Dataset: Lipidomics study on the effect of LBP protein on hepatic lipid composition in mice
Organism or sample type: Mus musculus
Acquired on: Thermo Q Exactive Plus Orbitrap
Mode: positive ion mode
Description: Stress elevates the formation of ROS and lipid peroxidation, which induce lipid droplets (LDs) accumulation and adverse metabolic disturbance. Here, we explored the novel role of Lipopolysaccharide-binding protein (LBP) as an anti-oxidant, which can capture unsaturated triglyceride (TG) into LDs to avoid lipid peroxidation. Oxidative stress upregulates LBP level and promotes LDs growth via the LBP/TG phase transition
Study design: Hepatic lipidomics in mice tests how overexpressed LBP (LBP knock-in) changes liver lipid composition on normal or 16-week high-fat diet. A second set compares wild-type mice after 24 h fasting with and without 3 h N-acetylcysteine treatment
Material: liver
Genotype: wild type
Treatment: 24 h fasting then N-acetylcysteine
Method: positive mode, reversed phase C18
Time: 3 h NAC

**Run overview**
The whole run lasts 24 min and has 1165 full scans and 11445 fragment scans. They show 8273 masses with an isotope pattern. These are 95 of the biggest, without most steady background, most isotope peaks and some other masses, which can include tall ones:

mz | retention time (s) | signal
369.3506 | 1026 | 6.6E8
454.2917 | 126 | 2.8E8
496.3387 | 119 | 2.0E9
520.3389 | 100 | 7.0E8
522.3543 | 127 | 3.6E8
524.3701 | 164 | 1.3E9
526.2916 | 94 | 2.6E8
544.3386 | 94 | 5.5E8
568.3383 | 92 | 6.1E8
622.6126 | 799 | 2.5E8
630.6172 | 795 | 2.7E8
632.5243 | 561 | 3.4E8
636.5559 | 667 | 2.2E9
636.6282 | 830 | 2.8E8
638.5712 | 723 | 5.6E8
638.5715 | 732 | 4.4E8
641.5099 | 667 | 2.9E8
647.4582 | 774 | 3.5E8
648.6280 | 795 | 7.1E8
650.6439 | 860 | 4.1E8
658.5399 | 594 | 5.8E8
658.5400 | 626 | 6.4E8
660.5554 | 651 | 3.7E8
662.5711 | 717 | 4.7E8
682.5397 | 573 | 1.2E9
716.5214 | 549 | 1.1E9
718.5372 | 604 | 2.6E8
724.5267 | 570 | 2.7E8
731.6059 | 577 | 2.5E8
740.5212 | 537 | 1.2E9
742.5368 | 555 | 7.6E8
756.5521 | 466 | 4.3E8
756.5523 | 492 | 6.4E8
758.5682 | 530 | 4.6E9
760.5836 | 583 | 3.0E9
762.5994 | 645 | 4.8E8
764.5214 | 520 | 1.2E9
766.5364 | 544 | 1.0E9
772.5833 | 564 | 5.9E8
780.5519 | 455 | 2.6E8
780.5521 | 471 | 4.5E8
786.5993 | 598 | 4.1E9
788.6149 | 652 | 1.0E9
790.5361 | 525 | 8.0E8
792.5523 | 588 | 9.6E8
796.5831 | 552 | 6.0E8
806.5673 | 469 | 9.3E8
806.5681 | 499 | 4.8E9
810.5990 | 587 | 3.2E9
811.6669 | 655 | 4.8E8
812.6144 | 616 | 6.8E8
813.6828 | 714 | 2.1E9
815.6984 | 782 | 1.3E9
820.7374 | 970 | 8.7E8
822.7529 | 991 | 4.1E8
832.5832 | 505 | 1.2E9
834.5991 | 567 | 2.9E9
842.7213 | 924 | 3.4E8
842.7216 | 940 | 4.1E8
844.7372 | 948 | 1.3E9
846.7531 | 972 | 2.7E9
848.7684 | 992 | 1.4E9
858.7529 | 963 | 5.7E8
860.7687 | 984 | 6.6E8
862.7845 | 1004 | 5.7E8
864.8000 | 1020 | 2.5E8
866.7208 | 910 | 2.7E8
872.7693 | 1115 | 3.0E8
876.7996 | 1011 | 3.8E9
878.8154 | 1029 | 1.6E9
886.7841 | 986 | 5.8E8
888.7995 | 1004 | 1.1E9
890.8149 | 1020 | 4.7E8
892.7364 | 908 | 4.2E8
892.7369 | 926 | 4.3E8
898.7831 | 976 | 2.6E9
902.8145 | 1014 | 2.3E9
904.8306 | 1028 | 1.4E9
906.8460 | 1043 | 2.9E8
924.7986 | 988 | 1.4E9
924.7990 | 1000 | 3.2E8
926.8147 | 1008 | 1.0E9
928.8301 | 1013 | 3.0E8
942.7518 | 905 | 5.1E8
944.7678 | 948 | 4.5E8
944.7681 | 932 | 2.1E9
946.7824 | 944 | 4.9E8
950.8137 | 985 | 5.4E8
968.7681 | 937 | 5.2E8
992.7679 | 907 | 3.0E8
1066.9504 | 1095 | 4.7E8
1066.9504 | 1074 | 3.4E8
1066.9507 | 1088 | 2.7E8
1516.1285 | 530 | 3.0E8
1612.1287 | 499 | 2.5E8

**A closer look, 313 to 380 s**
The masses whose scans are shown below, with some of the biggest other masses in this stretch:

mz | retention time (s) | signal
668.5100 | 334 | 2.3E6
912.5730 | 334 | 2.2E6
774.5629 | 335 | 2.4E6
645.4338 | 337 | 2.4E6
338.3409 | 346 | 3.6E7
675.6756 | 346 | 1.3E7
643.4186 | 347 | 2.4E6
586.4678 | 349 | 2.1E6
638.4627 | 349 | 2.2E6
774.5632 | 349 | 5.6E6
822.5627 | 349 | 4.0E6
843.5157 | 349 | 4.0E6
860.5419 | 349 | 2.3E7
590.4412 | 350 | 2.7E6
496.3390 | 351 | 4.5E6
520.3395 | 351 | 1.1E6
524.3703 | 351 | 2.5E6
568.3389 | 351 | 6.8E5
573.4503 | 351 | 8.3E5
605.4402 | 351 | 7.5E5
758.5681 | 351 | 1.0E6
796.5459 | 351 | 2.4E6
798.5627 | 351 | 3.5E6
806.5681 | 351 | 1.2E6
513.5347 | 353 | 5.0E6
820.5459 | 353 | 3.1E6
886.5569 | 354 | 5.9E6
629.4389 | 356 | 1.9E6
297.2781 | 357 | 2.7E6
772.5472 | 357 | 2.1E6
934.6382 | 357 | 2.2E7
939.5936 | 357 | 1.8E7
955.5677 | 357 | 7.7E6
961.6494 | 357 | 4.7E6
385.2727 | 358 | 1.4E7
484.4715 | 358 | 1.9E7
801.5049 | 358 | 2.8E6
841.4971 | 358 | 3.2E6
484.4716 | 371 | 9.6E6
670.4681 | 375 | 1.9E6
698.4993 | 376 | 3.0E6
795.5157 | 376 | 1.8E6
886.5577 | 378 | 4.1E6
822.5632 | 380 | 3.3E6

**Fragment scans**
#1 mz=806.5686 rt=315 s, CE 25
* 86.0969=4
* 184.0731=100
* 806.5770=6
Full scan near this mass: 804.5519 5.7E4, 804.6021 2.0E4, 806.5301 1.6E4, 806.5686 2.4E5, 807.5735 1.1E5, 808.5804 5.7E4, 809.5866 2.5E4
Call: PC 38:6, C46H80NO8P, [M+H]+; phosphatidylcholine by its class-specific fragments.
Fragment ions: 86.0969: C5H12N+; 184.0731: C5H15NO4P+; 806.5770: precursor

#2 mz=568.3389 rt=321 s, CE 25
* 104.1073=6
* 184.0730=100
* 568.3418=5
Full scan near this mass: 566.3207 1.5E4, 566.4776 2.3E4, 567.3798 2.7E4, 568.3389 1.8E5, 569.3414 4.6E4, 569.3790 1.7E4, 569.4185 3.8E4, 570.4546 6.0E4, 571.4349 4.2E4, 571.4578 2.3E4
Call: lysophosphatidylcholine; LPC 22:6; C30H50NO7P; [M+H]+.
Fragment ions: 104.1073: C5H14NO+; 184.0730: C5H15NO4P+; 568.3418: precursor

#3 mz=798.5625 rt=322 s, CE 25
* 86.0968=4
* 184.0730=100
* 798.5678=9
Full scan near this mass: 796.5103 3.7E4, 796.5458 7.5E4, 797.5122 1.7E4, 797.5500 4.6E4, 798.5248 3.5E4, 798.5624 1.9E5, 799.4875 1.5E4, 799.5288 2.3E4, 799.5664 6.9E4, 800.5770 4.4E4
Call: Lipid PC 36:4;O (C44H80NO9P, [M+H]+); chains and positions are not fixed. Estimated probability 0.98.
Fragment ions: 86.0968: C5H12N+; 184.0730: C5H15NO4P+; 798.5678: precursor

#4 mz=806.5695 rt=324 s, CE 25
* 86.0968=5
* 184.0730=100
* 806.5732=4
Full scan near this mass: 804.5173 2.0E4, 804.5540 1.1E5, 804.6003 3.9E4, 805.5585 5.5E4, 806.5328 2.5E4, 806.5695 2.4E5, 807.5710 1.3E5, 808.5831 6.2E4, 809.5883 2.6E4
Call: phosphatidylcholine; PC 38:6; C46H80NO8P; [M+H]+. Sum composition; the individual chains are not resolved.
Fragment ions: 86.0968: C5H12N+; 184.0730: C5H15NO4P+; 806.5732: precursor

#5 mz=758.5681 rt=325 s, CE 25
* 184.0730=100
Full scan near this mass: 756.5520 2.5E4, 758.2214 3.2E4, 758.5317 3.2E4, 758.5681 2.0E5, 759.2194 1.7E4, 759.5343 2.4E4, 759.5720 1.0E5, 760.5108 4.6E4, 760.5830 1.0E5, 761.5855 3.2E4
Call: [M+H]+ of PC 34:2, C42H80NO8P (rule-based lipid annotation).
Fragment ions: 184.0730: C5H15NO4P+

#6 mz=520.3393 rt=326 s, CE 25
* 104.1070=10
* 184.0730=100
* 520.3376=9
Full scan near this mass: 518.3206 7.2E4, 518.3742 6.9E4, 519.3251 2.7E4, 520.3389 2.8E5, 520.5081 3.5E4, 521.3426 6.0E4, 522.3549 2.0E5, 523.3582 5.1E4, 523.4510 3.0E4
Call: Lipid: LPC 18:2 (C26H50NO7P, [M+H]+). Double-bond position and branching are not determined.
Fragment ions: 104.1070: C5H14NO+; 184.0730: C5H15NO4P+; 520.3376: precursor

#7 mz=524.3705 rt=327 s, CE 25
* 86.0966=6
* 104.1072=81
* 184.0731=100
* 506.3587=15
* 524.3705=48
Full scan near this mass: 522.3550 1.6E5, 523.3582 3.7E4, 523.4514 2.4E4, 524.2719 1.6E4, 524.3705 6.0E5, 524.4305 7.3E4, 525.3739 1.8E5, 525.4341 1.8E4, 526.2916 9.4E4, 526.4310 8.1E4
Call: lysophosphatidylcholine; LPC 18:0; C26H54NO7P; [M+H]+.
Fragment ions: 86.0966: C5H12N+; 104.1072: C5H14NO+; 184.0731: C5H15NO4P+; 524.3705: precursor

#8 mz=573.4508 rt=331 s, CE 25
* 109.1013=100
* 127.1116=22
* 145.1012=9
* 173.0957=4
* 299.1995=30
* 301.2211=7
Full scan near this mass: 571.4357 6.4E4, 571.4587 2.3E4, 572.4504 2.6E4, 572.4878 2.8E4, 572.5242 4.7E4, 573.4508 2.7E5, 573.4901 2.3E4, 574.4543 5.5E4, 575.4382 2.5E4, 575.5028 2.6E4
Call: Tentative composition C36H61O5+. Estimated probability 0.67.
Fragment ions: 109.1013: C8H13+; 127.1116: C8H15O+; 145.1012: C11H13+; 173.0957: C12H13O+

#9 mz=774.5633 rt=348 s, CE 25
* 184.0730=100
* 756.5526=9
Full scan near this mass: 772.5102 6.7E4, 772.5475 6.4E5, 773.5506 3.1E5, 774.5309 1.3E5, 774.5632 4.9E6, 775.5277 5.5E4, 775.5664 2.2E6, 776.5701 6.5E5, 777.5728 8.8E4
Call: Likely the lipid PC 34:2;O (C42H80NO9P, [M+H]+). Estimated probability 0.87.
Fragment ions: 184.0730: C5H15NO4P+; 756.5526: C42H79NO8P+

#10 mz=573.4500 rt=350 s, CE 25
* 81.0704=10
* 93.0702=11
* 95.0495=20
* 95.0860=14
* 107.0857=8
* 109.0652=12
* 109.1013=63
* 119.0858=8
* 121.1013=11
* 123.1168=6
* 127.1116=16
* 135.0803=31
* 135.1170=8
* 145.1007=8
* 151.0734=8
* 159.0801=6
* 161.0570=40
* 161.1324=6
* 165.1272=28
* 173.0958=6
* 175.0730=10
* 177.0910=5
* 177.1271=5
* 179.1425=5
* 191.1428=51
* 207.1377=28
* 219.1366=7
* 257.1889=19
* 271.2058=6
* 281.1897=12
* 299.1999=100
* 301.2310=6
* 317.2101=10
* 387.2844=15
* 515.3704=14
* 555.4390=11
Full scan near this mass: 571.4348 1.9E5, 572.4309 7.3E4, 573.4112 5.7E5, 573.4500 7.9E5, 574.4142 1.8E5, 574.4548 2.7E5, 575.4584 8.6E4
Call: The ion is C36H61O5+. Estimated probability 0.98.
Fragment ions: 81.0704: C6H9+; 93.0702: C7H9+; 95.0495: C6H7O+; 95.0860: C7H11+; 107.0857: C8H11+; 109.0652: C7H9O+; 109.1013: C8H13+; 119.0858: C9H11+; 121.1013: C9H13+; 123.1168: C9H15+; 127.1116: C8H15O+; 135.0803: C9H11O+; 135.1170: C10H15+; 145.1007: C11H13+; 159.0801: C11H11O+; 161.1324: C12H17+; 165.1272: C11H17O+; 173.0958: C12H13O+; 177.0910: C11H13O2+; 177.1271: C12H17O+; 179.1425: C12H19O+; 191.1428: C13H19O+; 207.1377: C13H19O2+; 271.2058: C19H27O+; 281.1897: C20H25O+; 299.1999: C20H27O2+
Candidates for C36H60O5 [M+H]+, with the chance of each: CCCCCCCCCCCCCCCC(=O)OC1C(=O)C2C(C)(C)CCCC2(C)C(O)(CCc2ccoc2)C1C (in silico): 0.06; C=C1CC2OC2C(C)(O)CCC2C1COC2(C=CC=C(C)C)COC(=O)CCCCCCCCCCCCCCC: 0.04; other: 0.90

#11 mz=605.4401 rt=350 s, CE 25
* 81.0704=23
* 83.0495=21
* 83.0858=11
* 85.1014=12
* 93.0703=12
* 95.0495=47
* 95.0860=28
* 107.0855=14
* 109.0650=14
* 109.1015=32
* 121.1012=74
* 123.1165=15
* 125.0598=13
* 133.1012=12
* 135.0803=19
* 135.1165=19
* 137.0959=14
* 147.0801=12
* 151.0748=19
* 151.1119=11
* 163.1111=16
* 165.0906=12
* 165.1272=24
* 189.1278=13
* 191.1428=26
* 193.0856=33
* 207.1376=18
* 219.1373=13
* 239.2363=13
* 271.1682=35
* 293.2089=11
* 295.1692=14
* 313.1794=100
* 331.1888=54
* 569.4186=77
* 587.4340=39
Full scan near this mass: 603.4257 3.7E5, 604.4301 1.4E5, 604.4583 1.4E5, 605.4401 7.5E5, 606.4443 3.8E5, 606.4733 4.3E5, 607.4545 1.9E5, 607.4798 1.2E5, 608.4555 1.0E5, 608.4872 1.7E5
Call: The ion is C36H61O7+. Estimated probability 0.98.
Fragment ions: 81.0704: C6H9+; 83.0495: C5H7O+; 83.0858: C6H11+; 85.1014: C6H13+; 93.0703: C7H9+; 95.0495: C6H7O+; 95.0860: C7H11+; 107.0855: C8H11+; 109.0650: C7H9O+; 109.1015: C8H13+; 121.1012: C9H13+; 123.1165: C9H15+; 125.0598: C7H9O2+; 133.1012: C10H13+; 135.0803: C9H11O+; 135.1165: C10H15+; 137.0959: C9H13O+; 147.0801: C10H11O+; 151.0748: C9H11O2+; 151.1119: C10H15O+; 165.0906: C10H13O2+; 165.1272: C11H17O+; 189.1278: C13H17O+; 191.1428: C13H19O+; 193.0856: C11H13O3+; 207.1376: C13H19O2+; 239.2363: C16H31O+; 295.1692: C20H23O2+; 313.1794: C20H25O3+; 569.4186: C36H57O5+; 587.4340: C36H59O6+

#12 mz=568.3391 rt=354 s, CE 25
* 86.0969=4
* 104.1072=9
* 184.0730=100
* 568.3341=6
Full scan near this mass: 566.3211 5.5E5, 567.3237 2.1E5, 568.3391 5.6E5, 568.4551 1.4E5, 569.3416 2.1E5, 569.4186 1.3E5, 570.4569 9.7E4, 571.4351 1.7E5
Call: Likely the lipid LPC 22:6 (C30H50NO7P, [M+H]+). Estimated probability 0.84.
Fragment ions: 86.0969: C5H12N+; 104.1072: C5H14NO+; 184.0730: C5H15NO4P+

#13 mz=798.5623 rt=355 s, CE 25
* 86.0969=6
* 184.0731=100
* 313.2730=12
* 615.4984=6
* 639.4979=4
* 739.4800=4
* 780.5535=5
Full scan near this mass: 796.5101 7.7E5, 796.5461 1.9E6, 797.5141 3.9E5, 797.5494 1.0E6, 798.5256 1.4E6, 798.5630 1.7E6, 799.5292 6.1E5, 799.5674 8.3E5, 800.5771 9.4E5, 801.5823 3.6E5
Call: Likely the lipid PC 36:4;O (C44H80NO9P, [M+H]+). Estimated probability 0.82.
Fragment ions: 86.0969: C5H12N+; 184.0731: C5H15NO4P+; 313.2730: C19H37O3+; 615.4984: C39H67O5+; 780.5535: C44H79NO8P+

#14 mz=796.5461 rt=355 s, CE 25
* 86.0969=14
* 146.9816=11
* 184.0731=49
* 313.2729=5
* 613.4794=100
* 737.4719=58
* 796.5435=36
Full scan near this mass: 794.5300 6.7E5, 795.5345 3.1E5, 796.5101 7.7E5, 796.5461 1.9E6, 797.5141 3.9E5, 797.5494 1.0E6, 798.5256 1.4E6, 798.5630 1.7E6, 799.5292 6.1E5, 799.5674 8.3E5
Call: Comes out with scan 9, and together they fit one molecule, C42H80NO9P, as [M+H]+ there and [M+Na]+ here. Likely the lipid PC 34:2;O (C42H80NO9P, [M+Na]+). This ion alone may not settle the call. Estimated probability 0.79.
Fragment ions: 86.0969: C5H12N+; 146.9816: C2H5NaO4P+; 737.4719: C39H71NaO9P+; 796.5435: precursor

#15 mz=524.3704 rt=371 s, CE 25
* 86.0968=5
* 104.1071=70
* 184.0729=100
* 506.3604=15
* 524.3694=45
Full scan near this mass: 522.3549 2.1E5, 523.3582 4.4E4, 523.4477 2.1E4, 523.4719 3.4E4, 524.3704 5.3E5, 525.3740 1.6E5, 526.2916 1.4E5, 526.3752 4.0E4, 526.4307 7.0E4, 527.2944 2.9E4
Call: Level 3: LPC 18:0 | C26H54NO7P | [M+H]+. The spectrum gives chain length, not branching or attachment site.
Fragment ions: 86.0968: C5H12N+; 104.1071: C5H14NO+; 184.0729: C5H15NO4P+; 506.3604: C26H53NO6P+; 524.3694: precursor

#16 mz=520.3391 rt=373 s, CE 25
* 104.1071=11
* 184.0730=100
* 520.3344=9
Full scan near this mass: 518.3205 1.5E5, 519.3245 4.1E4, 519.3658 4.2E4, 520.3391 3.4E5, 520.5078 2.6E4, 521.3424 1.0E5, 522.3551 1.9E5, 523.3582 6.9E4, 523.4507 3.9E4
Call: Fragments are those of a lysophosphatidylcholine. Mass fits LPC 18:2, C26H50NO7P, as [M+H]+. The chain is known only by its carbons and double bonds.
Fragment ions: 104.1071: C5H14NO+; 184.0730: C5H15NO4P+

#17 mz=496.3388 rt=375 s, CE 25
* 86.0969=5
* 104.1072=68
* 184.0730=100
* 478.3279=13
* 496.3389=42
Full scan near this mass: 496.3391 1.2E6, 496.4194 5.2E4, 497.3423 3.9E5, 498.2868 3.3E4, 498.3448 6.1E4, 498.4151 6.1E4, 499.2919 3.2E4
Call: lysophosphatidylcholine; LPC 16:0; C24H50NO7P; [M+H]+. Branching and the place of the chain on the backbone are not determined.
Fragment ions: 86.0969: C5H12N+; 104.1072: C5H14NO+; 184.0730: C5H15NO4P+; 496.3389: precursor

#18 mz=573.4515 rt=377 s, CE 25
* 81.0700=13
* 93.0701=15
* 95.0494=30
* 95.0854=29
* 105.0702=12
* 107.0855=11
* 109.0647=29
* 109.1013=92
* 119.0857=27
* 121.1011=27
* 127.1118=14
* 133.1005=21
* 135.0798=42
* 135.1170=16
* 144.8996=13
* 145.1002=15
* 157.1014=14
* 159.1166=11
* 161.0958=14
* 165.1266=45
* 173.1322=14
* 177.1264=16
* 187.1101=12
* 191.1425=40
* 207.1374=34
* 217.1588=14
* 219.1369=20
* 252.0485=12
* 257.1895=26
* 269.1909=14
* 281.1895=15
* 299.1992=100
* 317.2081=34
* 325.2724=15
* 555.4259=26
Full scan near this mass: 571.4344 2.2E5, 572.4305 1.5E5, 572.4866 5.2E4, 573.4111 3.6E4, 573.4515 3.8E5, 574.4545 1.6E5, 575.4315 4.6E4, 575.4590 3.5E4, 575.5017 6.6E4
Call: Fragments with one fitting formula: 173.1322 C13H17+, 159.1166 C12H15+, 157.1014 C12H13+, 135.1170 C10H15+, 121.1011 C9H13+, 119.0857 C9H11+, 109.1013 C8H13+, 107.0855 C8H11+, 105.0702 C8H9+, 95.0854 C7H11+, 95.0494 C6H7O+, 93.0701 C7H9+, 81.0700 C6H9+. Formula: undetermined. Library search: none.

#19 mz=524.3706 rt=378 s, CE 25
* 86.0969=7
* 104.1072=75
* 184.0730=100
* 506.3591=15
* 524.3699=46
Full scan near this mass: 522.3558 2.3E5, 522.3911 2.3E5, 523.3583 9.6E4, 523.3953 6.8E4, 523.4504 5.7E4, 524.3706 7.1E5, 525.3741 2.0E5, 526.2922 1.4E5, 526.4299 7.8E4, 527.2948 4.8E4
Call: Level 3: LPC 18:0 | C26H54NO7P | [M+H]+.
Fragment ions: 86.0969: C5H12N+; 104.1072: C5H14NO+; 184.0730: C5H15NO4P+; 524.3699: precursor

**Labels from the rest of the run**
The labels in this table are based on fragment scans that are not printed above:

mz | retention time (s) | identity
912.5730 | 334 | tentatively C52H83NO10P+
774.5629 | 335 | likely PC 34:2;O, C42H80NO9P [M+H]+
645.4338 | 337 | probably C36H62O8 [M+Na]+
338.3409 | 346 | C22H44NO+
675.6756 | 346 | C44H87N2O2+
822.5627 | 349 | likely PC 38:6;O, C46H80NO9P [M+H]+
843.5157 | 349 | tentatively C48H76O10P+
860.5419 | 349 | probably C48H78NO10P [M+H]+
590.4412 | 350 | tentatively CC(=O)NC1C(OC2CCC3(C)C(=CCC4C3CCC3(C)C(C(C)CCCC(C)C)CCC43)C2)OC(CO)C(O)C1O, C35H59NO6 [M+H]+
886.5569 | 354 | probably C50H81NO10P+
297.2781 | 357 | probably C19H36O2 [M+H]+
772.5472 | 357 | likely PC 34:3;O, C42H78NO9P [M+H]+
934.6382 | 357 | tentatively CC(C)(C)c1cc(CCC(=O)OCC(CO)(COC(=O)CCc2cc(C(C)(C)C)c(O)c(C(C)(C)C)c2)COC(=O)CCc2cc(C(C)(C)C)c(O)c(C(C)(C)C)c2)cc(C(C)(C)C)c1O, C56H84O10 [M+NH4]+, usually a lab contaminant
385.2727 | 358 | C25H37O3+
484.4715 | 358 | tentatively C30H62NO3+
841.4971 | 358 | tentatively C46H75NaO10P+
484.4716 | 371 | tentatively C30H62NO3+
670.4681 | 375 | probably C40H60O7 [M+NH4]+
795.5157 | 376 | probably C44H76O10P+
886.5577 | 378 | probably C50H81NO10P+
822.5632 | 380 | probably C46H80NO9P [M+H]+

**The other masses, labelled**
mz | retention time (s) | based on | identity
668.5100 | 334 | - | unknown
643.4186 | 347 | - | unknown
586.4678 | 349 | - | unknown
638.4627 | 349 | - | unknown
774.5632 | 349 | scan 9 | likely PC 34:2;O, C42H80NO9P [M+H]+
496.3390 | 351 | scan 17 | LPC 16:0, C24H50NO7P [M+H]+
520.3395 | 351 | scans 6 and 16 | LPC 18:2, C26H50NO7P [M+H]+
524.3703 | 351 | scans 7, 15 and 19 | LPC 18:0, C26H54NO7P [M+H]+
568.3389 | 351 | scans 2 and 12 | LPC 22:6, C30H50NO7P [M+H]+
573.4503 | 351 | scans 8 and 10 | tentatively C36H61O5+
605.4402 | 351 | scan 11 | C36H61O7+
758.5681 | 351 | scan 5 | PC 34:2, C42H80NO8P [M+H]+
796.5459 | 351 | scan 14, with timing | probably [M+Na]+ of the molecule that gives 774.5632 (likely PC 34:2;O)
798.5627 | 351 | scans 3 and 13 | PC 36:4;O, C44H80NO9P [M+H]+
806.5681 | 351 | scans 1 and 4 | PC 38:6, C46H80NO8P [M+H]+
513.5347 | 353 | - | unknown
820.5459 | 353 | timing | probably [M+Na]+ of the molecule that gives 798.5627 (PC 36:4;O)
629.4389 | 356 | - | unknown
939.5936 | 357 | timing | probably [M+Na]+ of the molecule that gives 934.6382 (C56H84O10), usually a lab contaminant
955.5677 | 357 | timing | probably [M+K]+ of the molecule that gives 934.6382 (C56H84O10), usually a lab contaminant
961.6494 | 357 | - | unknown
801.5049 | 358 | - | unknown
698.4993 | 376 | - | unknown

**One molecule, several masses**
- At 349 s, 2 masses probably come from one molecule, likely PC 34:2;O (C42H80NO9P): 774.5632 [M+H]+ and 796.5459 [M+Na]+.
- At 351 s, 2 masses probably come from one molecule, PC 36:4;O (C44H80NO9P): 798.5627 [M+H]+ and 820.5459 [M+Na]+.
- At 357 s, 3 masses probably come from one molecule, tentatively CC(C)(C)c1cc(CCC(=O)OCC(CO)(COC(=O)CCc2cc(C(C)(C)C)c(O)c(C(C)(C)C)c2)COC(=O)CCc2cc(C(C)(C)C)c(O)c(C(C)(C)C)c2)cc(C(C)(C)C)c1O (C56H84O10), usually a lab contaminant: 934.6382 [M+NH4]+, 939.5936 [M+Na]+ and 955.5677 [M+K]+.